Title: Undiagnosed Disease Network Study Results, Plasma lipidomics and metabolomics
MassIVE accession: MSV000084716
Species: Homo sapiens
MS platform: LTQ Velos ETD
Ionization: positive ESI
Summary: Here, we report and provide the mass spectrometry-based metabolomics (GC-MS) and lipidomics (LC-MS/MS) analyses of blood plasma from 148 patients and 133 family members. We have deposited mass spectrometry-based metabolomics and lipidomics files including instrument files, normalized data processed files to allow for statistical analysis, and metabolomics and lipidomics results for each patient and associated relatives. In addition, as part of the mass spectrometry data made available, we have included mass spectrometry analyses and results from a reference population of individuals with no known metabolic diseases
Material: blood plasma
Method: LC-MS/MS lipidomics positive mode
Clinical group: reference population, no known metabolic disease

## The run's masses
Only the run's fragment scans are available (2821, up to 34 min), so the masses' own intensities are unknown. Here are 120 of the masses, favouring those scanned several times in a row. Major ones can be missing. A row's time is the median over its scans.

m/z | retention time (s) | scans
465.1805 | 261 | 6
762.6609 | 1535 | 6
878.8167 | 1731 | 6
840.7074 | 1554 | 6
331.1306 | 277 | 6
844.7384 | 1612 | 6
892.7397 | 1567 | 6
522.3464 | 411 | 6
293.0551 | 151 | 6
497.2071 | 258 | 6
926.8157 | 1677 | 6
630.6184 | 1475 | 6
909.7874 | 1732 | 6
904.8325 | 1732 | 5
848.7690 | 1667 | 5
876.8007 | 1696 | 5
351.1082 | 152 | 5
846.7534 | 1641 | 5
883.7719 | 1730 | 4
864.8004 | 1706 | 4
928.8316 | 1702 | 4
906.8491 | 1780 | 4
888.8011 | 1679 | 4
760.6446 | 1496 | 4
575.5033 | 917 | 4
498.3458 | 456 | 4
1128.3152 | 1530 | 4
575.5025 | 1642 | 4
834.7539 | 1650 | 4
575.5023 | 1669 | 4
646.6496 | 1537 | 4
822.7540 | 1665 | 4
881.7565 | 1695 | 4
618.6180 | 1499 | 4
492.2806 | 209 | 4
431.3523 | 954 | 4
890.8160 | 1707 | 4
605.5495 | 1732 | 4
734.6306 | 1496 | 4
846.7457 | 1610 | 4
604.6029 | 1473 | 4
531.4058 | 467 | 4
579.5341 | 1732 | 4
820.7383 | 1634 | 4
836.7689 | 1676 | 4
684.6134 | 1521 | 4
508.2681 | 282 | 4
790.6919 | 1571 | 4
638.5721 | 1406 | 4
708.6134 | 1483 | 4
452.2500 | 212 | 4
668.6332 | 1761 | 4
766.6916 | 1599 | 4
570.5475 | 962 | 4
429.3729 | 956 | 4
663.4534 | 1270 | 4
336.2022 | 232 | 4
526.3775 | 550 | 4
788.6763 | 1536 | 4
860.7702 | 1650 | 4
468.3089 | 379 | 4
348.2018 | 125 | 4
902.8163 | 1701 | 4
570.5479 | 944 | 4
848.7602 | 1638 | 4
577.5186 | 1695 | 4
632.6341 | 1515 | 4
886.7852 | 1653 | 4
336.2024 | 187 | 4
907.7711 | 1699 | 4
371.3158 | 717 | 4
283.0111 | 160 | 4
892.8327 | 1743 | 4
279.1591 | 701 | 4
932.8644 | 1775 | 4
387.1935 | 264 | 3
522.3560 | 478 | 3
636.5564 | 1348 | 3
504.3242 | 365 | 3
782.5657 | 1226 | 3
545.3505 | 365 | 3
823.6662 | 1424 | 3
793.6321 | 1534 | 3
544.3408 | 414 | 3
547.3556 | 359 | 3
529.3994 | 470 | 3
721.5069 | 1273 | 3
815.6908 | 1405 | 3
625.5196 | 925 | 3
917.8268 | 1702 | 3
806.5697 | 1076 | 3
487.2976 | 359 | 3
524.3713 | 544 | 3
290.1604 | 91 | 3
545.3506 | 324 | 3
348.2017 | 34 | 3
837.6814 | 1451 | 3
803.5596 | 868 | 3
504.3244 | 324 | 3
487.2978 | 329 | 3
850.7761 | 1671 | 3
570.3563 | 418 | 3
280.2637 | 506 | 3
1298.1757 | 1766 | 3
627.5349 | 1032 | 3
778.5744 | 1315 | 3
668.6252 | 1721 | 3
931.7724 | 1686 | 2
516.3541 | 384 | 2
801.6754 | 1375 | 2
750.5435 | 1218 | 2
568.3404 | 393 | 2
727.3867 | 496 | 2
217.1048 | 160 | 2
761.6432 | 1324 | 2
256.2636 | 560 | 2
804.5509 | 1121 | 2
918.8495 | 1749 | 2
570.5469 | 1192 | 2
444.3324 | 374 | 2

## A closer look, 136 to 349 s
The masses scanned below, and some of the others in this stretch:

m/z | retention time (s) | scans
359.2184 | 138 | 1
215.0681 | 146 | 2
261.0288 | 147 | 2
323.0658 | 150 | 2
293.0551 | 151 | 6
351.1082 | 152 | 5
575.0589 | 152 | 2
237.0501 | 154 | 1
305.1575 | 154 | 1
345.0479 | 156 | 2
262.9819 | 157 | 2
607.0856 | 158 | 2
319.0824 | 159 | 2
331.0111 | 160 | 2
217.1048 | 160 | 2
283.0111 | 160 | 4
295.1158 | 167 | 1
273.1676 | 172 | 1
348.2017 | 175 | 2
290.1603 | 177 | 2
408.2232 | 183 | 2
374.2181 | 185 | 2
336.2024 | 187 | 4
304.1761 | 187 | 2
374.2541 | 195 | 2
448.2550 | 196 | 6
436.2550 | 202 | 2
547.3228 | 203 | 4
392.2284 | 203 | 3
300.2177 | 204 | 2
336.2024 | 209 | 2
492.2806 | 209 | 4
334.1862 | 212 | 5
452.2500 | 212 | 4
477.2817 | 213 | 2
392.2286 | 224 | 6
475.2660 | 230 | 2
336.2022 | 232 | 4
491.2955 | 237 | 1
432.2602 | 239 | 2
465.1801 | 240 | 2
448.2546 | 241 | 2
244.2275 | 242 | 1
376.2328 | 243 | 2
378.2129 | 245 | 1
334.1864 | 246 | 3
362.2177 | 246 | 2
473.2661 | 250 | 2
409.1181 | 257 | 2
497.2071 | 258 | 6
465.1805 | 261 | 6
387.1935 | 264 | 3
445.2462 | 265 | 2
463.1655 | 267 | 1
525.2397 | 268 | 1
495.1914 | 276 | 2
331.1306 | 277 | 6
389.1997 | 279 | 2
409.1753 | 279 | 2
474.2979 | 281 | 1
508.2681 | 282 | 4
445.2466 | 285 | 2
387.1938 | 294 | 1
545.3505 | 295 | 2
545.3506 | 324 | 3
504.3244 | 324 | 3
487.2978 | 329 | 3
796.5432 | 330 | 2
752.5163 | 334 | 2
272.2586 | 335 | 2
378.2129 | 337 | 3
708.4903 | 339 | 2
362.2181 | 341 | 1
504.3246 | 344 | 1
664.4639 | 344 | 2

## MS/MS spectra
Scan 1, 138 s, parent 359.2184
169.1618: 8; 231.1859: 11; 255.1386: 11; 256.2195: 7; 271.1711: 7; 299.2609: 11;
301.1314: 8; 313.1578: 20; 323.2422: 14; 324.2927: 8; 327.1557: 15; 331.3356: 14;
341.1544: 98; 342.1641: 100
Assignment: Ion formula probably C17H31N2O6+. This ion alone may not settle the call. Some main peaks are unassigned, so the spectrum may be mixed.

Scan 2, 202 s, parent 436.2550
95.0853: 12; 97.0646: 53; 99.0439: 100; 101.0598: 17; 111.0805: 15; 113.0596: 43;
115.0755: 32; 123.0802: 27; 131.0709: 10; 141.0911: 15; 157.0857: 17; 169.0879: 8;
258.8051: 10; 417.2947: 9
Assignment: Likely formula C20H34O9 ([M+NH4]+, ion C20H38NO9+). A better scan would help confirm this.
Fragment ions:
m/z 157.0857 C8H13O3+
m/z 141.0911 C8H13O2+
m/z 131.0709 C6H11O3+
m/z 123.0802 C8H11O+
m/z 115.0755 C6H11O2+
m/z 113.0596 C6H9O2+
m/z 111.0805 C7H11O+
m/z 101.0598 C5H9O2+
m/z 99.0439 C5H7O2+
m/z 97.0646 C6H9O+
m/z 95.0853 C7H11+

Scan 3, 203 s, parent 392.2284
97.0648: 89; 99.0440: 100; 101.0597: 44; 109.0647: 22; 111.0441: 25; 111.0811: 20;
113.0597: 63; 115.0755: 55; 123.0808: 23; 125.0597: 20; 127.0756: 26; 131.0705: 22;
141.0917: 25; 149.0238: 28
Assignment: Ion formula probably C18H34NO8+.
Fragment ions:
m/z 149.0238 C8H5O3+
m/z 141.0917 C8H13O2+
m/z 131.0705 C6H11O3+
m/z 127.0756 C7H11O2+
m/z 125.0597 C7H9O2+
m/z 123.0808 C8H11O+
m/z 115.0755 C6H11O2+
m/z 113.0597 C6H9O2+
m/z 111.0811 C7H11O+
m/z 111.0441 C6H7O2+
m/z 109.0647 C7H9O+
m/z 101.0597 C5H9O2+
m/z 99.0440 C5H7O2+
m/z 97.0648 C6H9O+

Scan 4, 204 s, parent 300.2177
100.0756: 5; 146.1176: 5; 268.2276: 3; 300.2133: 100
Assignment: Ion formula probably C16H30NO4+.
Fragment ions:
m/z 146.1176 C7H16NO2+
m/z 100.0756 C5H10NO+

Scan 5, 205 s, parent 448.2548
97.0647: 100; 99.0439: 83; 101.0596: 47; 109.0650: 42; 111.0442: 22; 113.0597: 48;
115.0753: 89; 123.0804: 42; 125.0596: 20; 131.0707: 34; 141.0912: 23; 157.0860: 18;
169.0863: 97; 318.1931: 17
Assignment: Ion formula probably C21H38NO9+.
Fragment ions:
m/z 169.0863 C9H13O3+
m/z 157.0860 C8H13O3+
m/z 141.0912 C8H13O2+
m/z 131.0707 C6H11O3+
m/z 125.0596 C7H9O2+
m/z 123.0804 C8H11O+
m/z 115.0753 C6H11O2+
m/z 113.0597 C6H9O2+
m/z 111.0442 C6H7O2+
m/z 109.0650 C7H9O+
m/z 101.0596 C5H9O2+
m/z 99.0439 C5H7O2+
m/z 97.0647 C6H9O+

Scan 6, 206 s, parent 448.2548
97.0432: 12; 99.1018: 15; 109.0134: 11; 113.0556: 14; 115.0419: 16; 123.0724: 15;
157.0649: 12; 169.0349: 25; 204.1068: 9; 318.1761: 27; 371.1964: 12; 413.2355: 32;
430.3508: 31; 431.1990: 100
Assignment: Ion formula probably C21H38NO9+. A better scan would help confirm this. Some main peaks are unassigned, so the spectrum may be mixed.

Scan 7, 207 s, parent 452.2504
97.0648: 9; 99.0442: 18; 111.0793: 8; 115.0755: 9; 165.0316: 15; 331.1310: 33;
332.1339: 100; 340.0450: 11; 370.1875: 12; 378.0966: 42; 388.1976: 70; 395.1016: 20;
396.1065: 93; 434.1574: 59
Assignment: Low-mass fragments fit 115.0755 C6H11O2+, 99.0442 C5H7O2+, 97.0648 C6H9O+. No formula scored well. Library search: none.

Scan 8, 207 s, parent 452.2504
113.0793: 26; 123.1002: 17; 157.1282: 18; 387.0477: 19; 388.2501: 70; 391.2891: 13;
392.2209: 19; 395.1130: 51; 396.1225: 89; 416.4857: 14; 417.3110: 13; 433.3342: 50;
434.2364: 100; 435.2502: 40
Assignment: No formula scored well. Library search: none.

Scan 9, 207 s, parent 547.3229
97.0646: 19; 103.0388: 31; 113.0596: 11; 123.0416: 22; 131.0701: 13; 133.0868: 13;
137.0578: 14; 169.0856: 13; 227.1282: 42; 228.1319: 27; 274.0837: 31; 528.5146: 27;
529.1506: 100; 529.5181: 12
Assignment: Low-mass fragments fit 103.0388 C4H7O3+. No formula scored well. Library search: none.

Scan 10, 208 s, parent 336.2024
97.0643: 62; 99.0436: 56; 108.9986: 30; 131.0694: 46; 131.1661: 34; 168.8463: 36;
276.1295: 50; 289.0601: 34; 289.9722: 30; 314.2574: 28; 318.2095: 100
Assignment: Ion formula probably C15H30NO7+. This ion alone may not settle the call.

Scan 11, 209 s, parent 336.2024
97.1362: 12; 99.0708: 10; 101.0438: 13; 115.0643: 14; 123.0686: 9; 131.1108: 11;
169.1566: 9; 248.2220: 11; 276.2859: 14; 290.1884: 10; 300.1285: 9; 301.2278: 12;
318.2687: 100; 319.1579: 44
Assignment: Ion formula probably C15H30NO7+. A better scan would help confirm this. Some main peaks are unassigned, so the spectrum may be mixed.

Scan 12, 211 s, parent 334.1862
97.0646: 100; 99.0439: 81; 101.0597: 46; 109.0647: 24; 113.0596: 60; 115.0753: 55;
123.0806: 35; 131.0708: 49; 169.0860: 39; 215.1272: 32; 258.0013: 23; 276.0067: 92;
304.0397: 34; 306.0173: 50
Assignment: Likely formula C15H24O7 ([M+NH4]+, ion C15H28NO7+). A better scan would help confirm this.
Fragment ions:
m/z 215.1272 C11H19O4+
m/z 169.0860 C9H13O3+
m/z 131.0708 C6H11O3+
m/z 123.0806 C8H11O+
m/z 115.0753 C6H11O2+
m/z 113.0596 C6H9O2+
m/z 109.0647 C7H9O+
m/z 101.0597 C5H9O2+
m/z 99.0439 C5H7O2+
m/z 97.0646 C6H9O+

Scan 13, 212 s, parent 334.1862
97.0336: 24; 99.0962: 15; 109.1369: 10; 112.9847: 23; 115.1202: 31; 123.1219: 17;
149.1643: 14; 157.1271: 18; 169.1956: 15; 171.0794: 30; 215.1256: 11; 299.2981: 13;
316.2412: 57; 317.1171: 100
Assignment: Ion formula C15H28NO7+; adduct and structure open. A better scan would help confirm this. Some main peaks are unassigned, so the spectrum may be mixed.

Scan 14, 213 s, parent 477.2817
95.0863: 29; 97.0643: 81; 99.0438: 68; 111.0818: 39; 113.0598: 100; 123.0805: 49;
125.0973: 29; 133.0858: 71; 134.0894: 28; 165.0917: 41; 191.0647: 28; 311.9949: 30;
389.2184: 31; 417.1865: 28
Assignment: Low-mass fragments fit 165.0917 C10H13O2+, 133.0858 C6H13O3+, 123.0805 C8H11O+, 113.0598 C6H9O2+, 95.0863 C7H11+. Often a marker: 133.0858 (polyethylene glycol unit); isomers are possible. No formula scored well. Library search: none.

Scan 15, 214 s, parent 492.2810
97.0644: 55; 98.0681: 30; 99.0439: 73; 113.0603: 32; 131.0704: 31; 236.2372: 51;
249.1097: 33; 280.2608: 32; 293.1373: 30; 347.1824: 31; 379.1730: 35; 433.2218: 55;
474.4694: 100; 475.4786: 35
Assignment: Ion formula C23H42NO10+; adduct and structure open. A better scan would help confirm this.

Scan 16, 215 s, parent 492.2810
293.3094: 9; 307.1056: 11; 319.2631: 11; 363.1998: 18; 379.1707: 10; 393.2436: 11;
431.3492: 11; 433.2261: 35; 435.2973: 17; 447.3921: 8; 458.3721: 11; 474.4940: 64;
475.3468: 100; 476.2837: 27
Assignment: Ion formula C23H42NO10+; adduct and structure open. A better scan would help confirm this. Some main peaks are unassigned, so the spectrum may be mixed.

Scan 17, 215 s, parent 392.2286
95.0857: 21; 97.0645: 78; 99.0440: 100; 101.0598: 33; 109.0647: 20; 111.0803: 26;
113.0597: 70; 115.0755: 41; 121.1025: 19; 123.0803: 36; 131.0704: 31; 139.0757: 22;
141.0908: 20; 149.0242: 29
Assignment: Ion formula probably C18H34NO8+.
Fragment ions:
m/z 149.0242 C8H5O3+
m/z 141.0908 C8H13O2+
m/z 139.0757 C8H11O2+
m/z 131.0704 C6H11O3+
m/z 123.0803 C8H11O+
m/z 115.0755 C6H11O2+
m/z 113.0597 C6H9O2+
m/z 111.0803 C7H11O+
m/z 109.0647 C7H9O+
m/z 101.0598 C5H9O2+
m/z 99.0440 C5H7O2+
m/z 97.0645 C6H9O+
m/z 95.0857 C7H11+

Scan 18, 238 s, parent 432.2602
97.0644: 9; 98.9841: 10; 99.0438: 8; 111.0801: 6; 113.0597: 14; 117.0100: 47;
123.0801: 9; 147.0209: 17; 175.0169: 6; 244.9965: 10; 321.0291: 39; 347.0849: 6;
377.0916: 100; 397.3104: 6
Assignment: Ion formula probably C21H38NO8+. A better scan would help confirm this. Some main peaks are unassigned, so the spectrum may be mixed.

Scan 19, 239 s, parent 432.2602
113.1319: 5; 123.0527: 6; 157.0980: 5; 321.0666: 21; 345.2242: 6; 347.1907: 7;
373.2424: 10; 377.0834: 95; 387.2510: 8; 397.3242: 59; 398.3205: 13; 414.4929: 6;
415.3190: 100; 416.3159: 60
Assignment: Ion formula probably C21H38NO8+. A better scan would help confirm this. Some main peaks are unassigned, so the spectrum may be mixed.

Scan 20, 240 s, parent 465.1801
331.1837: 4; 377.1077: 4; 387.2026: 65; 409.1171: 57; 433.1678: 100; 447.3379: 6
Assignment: Neutral losses: C4H8 to 409.1171. Ranked ion formulas (unconfirmed): C21H29N4O6S+, score 0.27. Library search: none.

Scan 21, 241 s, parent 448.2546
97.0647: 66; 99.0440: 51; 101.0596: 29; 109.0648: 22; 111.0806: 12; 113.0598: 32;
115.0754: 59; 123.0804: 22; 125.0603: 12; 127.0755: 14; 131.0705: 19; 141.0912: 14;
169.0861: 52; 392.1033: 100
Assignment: Low-mass fragments fit 141.0912 C8H13O2+, 131.0705 C6H11O3+, 127.0755 C7H11O2+, 125.0603 C7H9O2+, 123.0804 C8H11O+, 115.0754 C6H11O2+, 113.0598 C6H9O2+, 111.0806 C7H11O+, 109.0648 C7H9O+, 101.0596 C5H9O2+, 99.0440 C5H7O2+, 97.0647 C6H9O+. No formula scored well. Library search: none.

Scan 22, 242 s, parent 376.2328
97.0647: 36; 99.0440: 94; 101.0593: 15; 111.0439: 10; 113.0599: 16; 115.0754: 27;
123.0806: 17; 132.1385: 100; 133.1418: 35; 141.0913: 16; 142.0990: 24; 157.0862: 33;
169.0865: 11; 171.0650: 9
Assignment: Ranked ion formulas (unconfirmed): C18H34NO7+, score 0.80. Assuming C18H34NO7+: assigned ions: 171.0650 C8H11O4+, 169.0865 C9H13O3+, 157.0862 C8H13O3+, 141.0913 C8H13O2+, 123.0806 C8H11O+, 115.0754 C6H11O2+, 113.0599 C6H9O2+, 111.0439 C6H7O2+, 101.0593 C5H9O2+, 99.0440 C5H7O2+, 97.0647 C6H9O+. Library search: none.

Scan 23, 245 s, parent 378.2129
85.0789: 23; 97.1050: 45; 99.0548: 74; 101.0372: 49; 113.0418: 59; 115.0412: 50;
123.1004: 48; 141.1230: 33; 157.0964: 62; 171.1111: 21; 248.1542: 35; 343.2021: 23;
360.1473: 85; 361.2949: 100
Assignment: Ion formula probably C17H32NO8+. A better scan would help confirm this. Some main peaks are unassigned, so the spectrum may be mixed.

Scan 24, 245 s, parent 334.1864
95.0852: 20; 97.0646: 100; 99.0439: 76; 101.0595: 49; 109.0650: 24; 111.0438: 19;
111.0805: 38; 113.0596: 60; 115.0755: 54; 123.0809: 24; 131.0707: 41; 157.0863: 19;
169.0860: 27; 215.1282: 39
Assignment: Likely formula C15H24O7 ([M+NH4]+, ion C15H28NO7+). A better scan would help confirm this.
Fragment ions:
m/z 215.1282 C11H19O4+
m/z 169.0860 C9H13O3+
m/z 157.0863 C8H13O3+
m/z 131.0707 C6H11O3+
m/z 123.0809 C8H11O+
m/z 115.0755 C6H11O2+
m/z 113.0596 C6H9O2+
m/z 111.0805 C7H11O+
m/z 111.0438 C6H7O2+
m/z 109.0650 C7H9O+
m/z 101.0595 C5H9O2+
m/z 99.0439 C5H7O2+
m/z 97.0646 C6H9O+
m/z 95.0852 C7H11+

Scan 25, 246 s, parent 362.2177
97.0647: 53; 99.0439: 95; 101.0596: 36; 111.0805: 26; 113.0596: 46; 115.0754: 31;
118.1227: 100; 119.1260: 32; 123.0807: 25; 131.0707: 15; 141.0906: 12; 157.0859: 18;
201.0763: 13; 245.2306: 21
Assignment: Ion formula C17H32NO7+; adduct and structure open. A better scan would help confirm this.
Fragment ions:
m/z 201.0763 C9H13O5+
m/z 157.0859 C8H13O3+
m/z 141.0906 C8H13O2+
m/z 131.0707 C6H11O3+
m/z 123.0807 C8H11O+
m/z 115.0754 C6H11O2+
m/z 113.0596 C6H9O2+
m/z 111.0805 C7H11O+
m/z 101.0596 C5H9O2+
m/z 99.0439 C5H7O2+
m/z 97.0647 C6H9O+

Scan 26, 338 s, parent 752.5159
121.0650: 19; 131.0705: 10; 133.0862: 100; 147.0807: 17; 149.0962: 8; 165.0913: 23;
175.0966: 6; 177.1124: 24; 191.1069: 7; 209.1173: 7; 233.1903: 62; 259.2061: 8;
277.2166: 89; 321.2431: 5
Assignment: [M+NH4]+ of C38H70O13; a weak lead is CC(C)(C)CC(C)(C)c1ccc(OCCOCCOCCOCCOCCOCCOCCOCCOCCOCCOCCOCCO)cc1 or something close to it.
Structure candidates for C38H70O13 [M+NH4]+, most likely first:
CC(C)(C)CC(C)(C)c1ccc(OCCOCCOCCOCCOCCOCCOCCOCCOCCOCCOCCOCCO)cc1, p=0.42
CCCCCCCCc1ccc(OCCOCCOCCOCCOCCOCCOCCOCCOCCOCCOCCOCCO)cc1, p=0.17
something else, p=0.41
Fragment ions:
m/z 321.2431 C20H33O3+
m/z 277.2166 C18H29O2+
m/z 259.2061 C18H27O+
m/z 233.1903 C16H25O+
m/z 209.1173 C12H17O3+
m/z 191.1069 C12H15O2+
m/z 177.1124 C8H17O4+
m/z 175.0966 C8H15O4+
m/z 165.0913 C10H13O2+
m/z 149.0962 C10H13O+
m/z 147.0807 C10H11O+
m/z 133.0862 C6H13O3+
m/z 131.0705 C6H11O3+
m/z 121.0650 C8H9O+

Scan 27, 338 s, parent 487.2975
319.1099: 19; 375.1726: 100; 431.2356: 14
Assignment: Tentatively CC(C)(C)c1cc2c(c(C(C)(C)C)c1)OP(=O)(O)Oc1c(cc(C(C)(C)C)cc1C(C)(C)C)C2 (C29H43O4P, [M+H]+). Likely class: Organic phosphoric acids and derivatives.
Structure candidates for C29H43O4P [M+H]+, most likely first:
CC(C)(C)c1cc2c(c(C(C)(C)C)c1)OP(=O)(O)Oc1c(cc(C(C)(C)C)cc1C(C)(C)C)C2, p=0.54
CC(C)(C)c1ccc2c(C(C)(C)C)c1Cc1c(C(C)(C)C)ccc(c1C(C)(C)C)OP(=O)(O)O2, p=0.04
COP1(=O)Oc2c(cc(C(C)(C)C)cc2C(C)(C)C)-c2cc(C(C)(C)C)cc(C(C)(C)C)c2O1, p=0.04
CC(C)(C)c1cc2c(c(C(C)(C)C)c1)Cc1c(cc(C(C)(C)C)cc1C(C)(C)C)OP(=O)(O)O2, p=0.04
something else, p=0.34
Fragment ions:
m/z 431.2356 C25H36O4P+ (loss of C4H8)
m/z 375.1726 C21H28O4P+
m/z 319.1099 C17H20O4P+

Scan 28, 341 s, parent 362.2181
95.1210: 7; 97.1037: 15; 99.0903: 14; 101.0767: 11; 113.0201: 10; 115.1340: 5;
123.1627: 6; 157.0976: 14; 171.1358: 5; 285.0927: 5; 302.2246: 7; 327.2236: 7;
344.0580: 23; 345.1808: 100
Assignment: Ion formula probably C17H32NO7+. A better scan would help confirm this.

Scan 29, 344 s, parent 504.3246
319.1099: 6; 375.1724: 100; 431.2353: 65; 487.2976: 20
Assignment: Ion formula probably C29H47NO4P+.
Structure candidates for C29H43O4P [M+NH4]+, most likely first:
CC(C)(C)c1cc2c(c(C(C)(C)C)c1)OP(=O)(O)Oc1c(cc(C(C)(C)C)cc1C(C)(C)C)C2, p=0.47
something else, p=0.53
Fragment ions:
m/z 487.2976 C29H44O4P+ (loss of NH3)
m/z 431.2353 C25H36O4P+ (loss of C4H11N)
m/z 375.1724 C21H28O4P+
m/z 319.1099 C17H20O4P+

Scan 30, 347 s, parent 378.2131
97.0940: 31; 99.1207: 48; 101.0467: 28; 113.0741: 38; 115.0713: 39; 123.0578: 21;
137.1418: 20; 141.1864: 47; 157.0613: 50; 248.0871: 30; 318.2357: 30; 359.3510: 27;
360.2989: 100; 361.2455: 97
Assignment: Low-mass fragments fit 157.0613 C6H9N2O3+. No formula scored well. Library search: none.

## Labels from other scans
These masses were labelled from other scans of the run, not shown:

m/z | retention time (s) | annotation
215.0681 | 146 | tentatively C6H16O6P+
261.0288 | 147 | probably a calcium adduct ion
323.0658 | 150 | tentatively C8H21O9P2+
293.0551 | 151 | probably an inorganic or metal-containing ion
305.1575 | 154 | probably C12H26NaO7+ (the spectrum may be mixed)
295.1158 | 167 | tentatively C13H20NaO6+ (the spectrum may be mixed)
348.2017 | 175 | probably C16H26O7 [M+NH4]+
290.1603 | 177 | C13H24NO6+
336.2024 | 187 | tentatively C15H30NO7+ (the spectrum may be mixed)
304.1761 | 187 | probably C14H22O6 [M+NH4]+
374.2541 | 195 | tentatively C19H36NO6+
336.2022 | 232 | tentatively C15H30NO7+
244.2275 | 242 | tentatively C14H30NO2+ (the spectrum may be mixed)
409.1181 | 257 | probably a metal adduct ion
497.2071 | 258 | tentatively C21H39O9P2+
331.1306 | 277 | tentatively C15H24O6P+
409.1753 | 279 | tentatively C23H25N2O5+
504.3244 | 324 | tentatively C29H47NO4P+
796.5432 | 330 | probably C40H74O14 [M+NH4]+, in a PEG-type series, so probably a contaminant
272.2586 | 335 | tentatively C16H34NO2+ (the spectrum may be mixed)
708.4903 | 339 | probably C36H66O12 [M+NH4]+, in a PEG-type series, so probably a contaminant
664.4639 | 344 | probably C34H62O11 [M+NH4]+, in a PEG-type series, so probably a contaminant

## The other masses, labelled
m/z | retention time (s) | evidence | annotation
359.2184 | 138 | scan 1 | tentatively C17H31N2O6+ (the spectrum may be mixed)
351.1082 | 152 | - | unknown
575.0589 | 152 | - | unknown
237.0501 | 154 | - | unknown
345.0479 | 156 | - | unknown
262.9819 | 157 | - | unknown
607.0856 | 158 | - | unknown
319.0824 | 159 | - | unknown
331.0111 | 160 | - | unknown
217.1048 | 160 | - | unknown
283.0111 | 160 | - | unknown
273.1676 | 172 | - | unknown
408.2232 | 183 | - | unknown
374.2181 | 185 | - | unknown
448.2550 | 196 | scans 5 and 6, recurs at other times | tentatively C21H38NO9+ (perhaps background, or a peak's tail)
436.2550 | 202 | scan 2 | probably C20H34O9 [M+NH4]+
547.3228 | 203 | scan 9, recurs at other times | unknown (perhaps background, or a peak's tail)
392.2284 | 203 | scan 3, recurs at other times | tentatively C18H34NO8+ (perhaps background, or a peak's tail)
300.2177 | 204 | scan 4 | tentatively C16H30NO4+
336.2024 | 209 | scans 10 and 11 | tentatively C15H30NO7+
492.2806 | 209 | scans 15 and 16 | probably C23H42NO10+
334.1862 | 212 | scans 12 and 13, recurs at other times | probably C15H24O7 [M+NH4]+ (perhaps background, or a peak's tail)
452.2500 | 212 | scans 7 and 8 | unknown
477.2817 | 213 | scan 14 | unknown
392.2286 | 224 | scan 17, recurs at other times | tentatively C18H34NO8+ (perhaps background, or a peak's tail)
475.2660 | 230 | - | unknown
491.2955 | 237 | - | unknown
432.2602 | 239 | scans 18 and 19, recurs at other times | tentatively C21H38NO8+ (the spectrum may be mixed) (perhaps background, or a peak's tail)
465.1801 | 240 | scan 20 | unknown
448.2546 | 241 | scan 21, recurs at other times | unknown (perhaps background, or a peak's tail)
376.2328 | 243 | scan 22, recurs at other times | unknown (perhaps background, or a peak's tail)
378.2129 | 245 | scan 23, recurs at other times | tentatively C17H32NO8+ (the spectrum may be mixed) (perhaps background, or a peak's tail)
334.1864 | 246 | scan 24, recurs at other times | probably C15H24O7 [M+NH4]+ (perhaps background, or a peak's tail)
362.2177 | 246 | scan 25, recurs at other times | probably C17H32NO7+ (perhaps background, or a peak's tail)
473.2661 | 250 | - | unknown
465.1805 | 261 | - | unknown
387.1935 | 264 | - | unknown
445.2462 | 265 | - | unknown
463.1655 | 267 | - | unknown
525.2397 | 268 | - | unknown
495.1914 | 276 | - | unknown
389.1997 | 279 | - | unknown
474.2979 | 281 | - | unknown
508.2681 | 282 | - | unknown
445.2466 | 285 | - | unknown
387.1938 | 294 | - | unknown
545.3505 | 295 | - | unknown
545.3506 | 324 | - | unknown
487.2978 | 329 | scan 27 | tentatively CC(C)(C)c1cc2c(c(C(C)(C)C)c1)OP(=O)(O)Oc1c(cc(C(C)(C)C)cc1C(C)(C)C)C2, C29H43O4P [M+H]+, usually a lab contaminant
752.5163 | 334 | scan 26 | tentatively CC(C)(C)CC(C)(C)c1ccc(OCCOCCOCCOCCOCCOCCOCCOCCOCCOCCOCCOCCO)cc1 or an isomer, C38H70O13 [M+NH4]+, usually a lab contaminant
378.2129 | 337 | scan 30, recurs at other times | unknown (perhaps background, or a peak's tail)
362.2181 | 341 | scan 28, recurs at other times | tentatively C17H32NO7+ (perhaps background, or a peak's tail)
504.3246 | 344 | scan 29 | tentatively C29H47NO4P+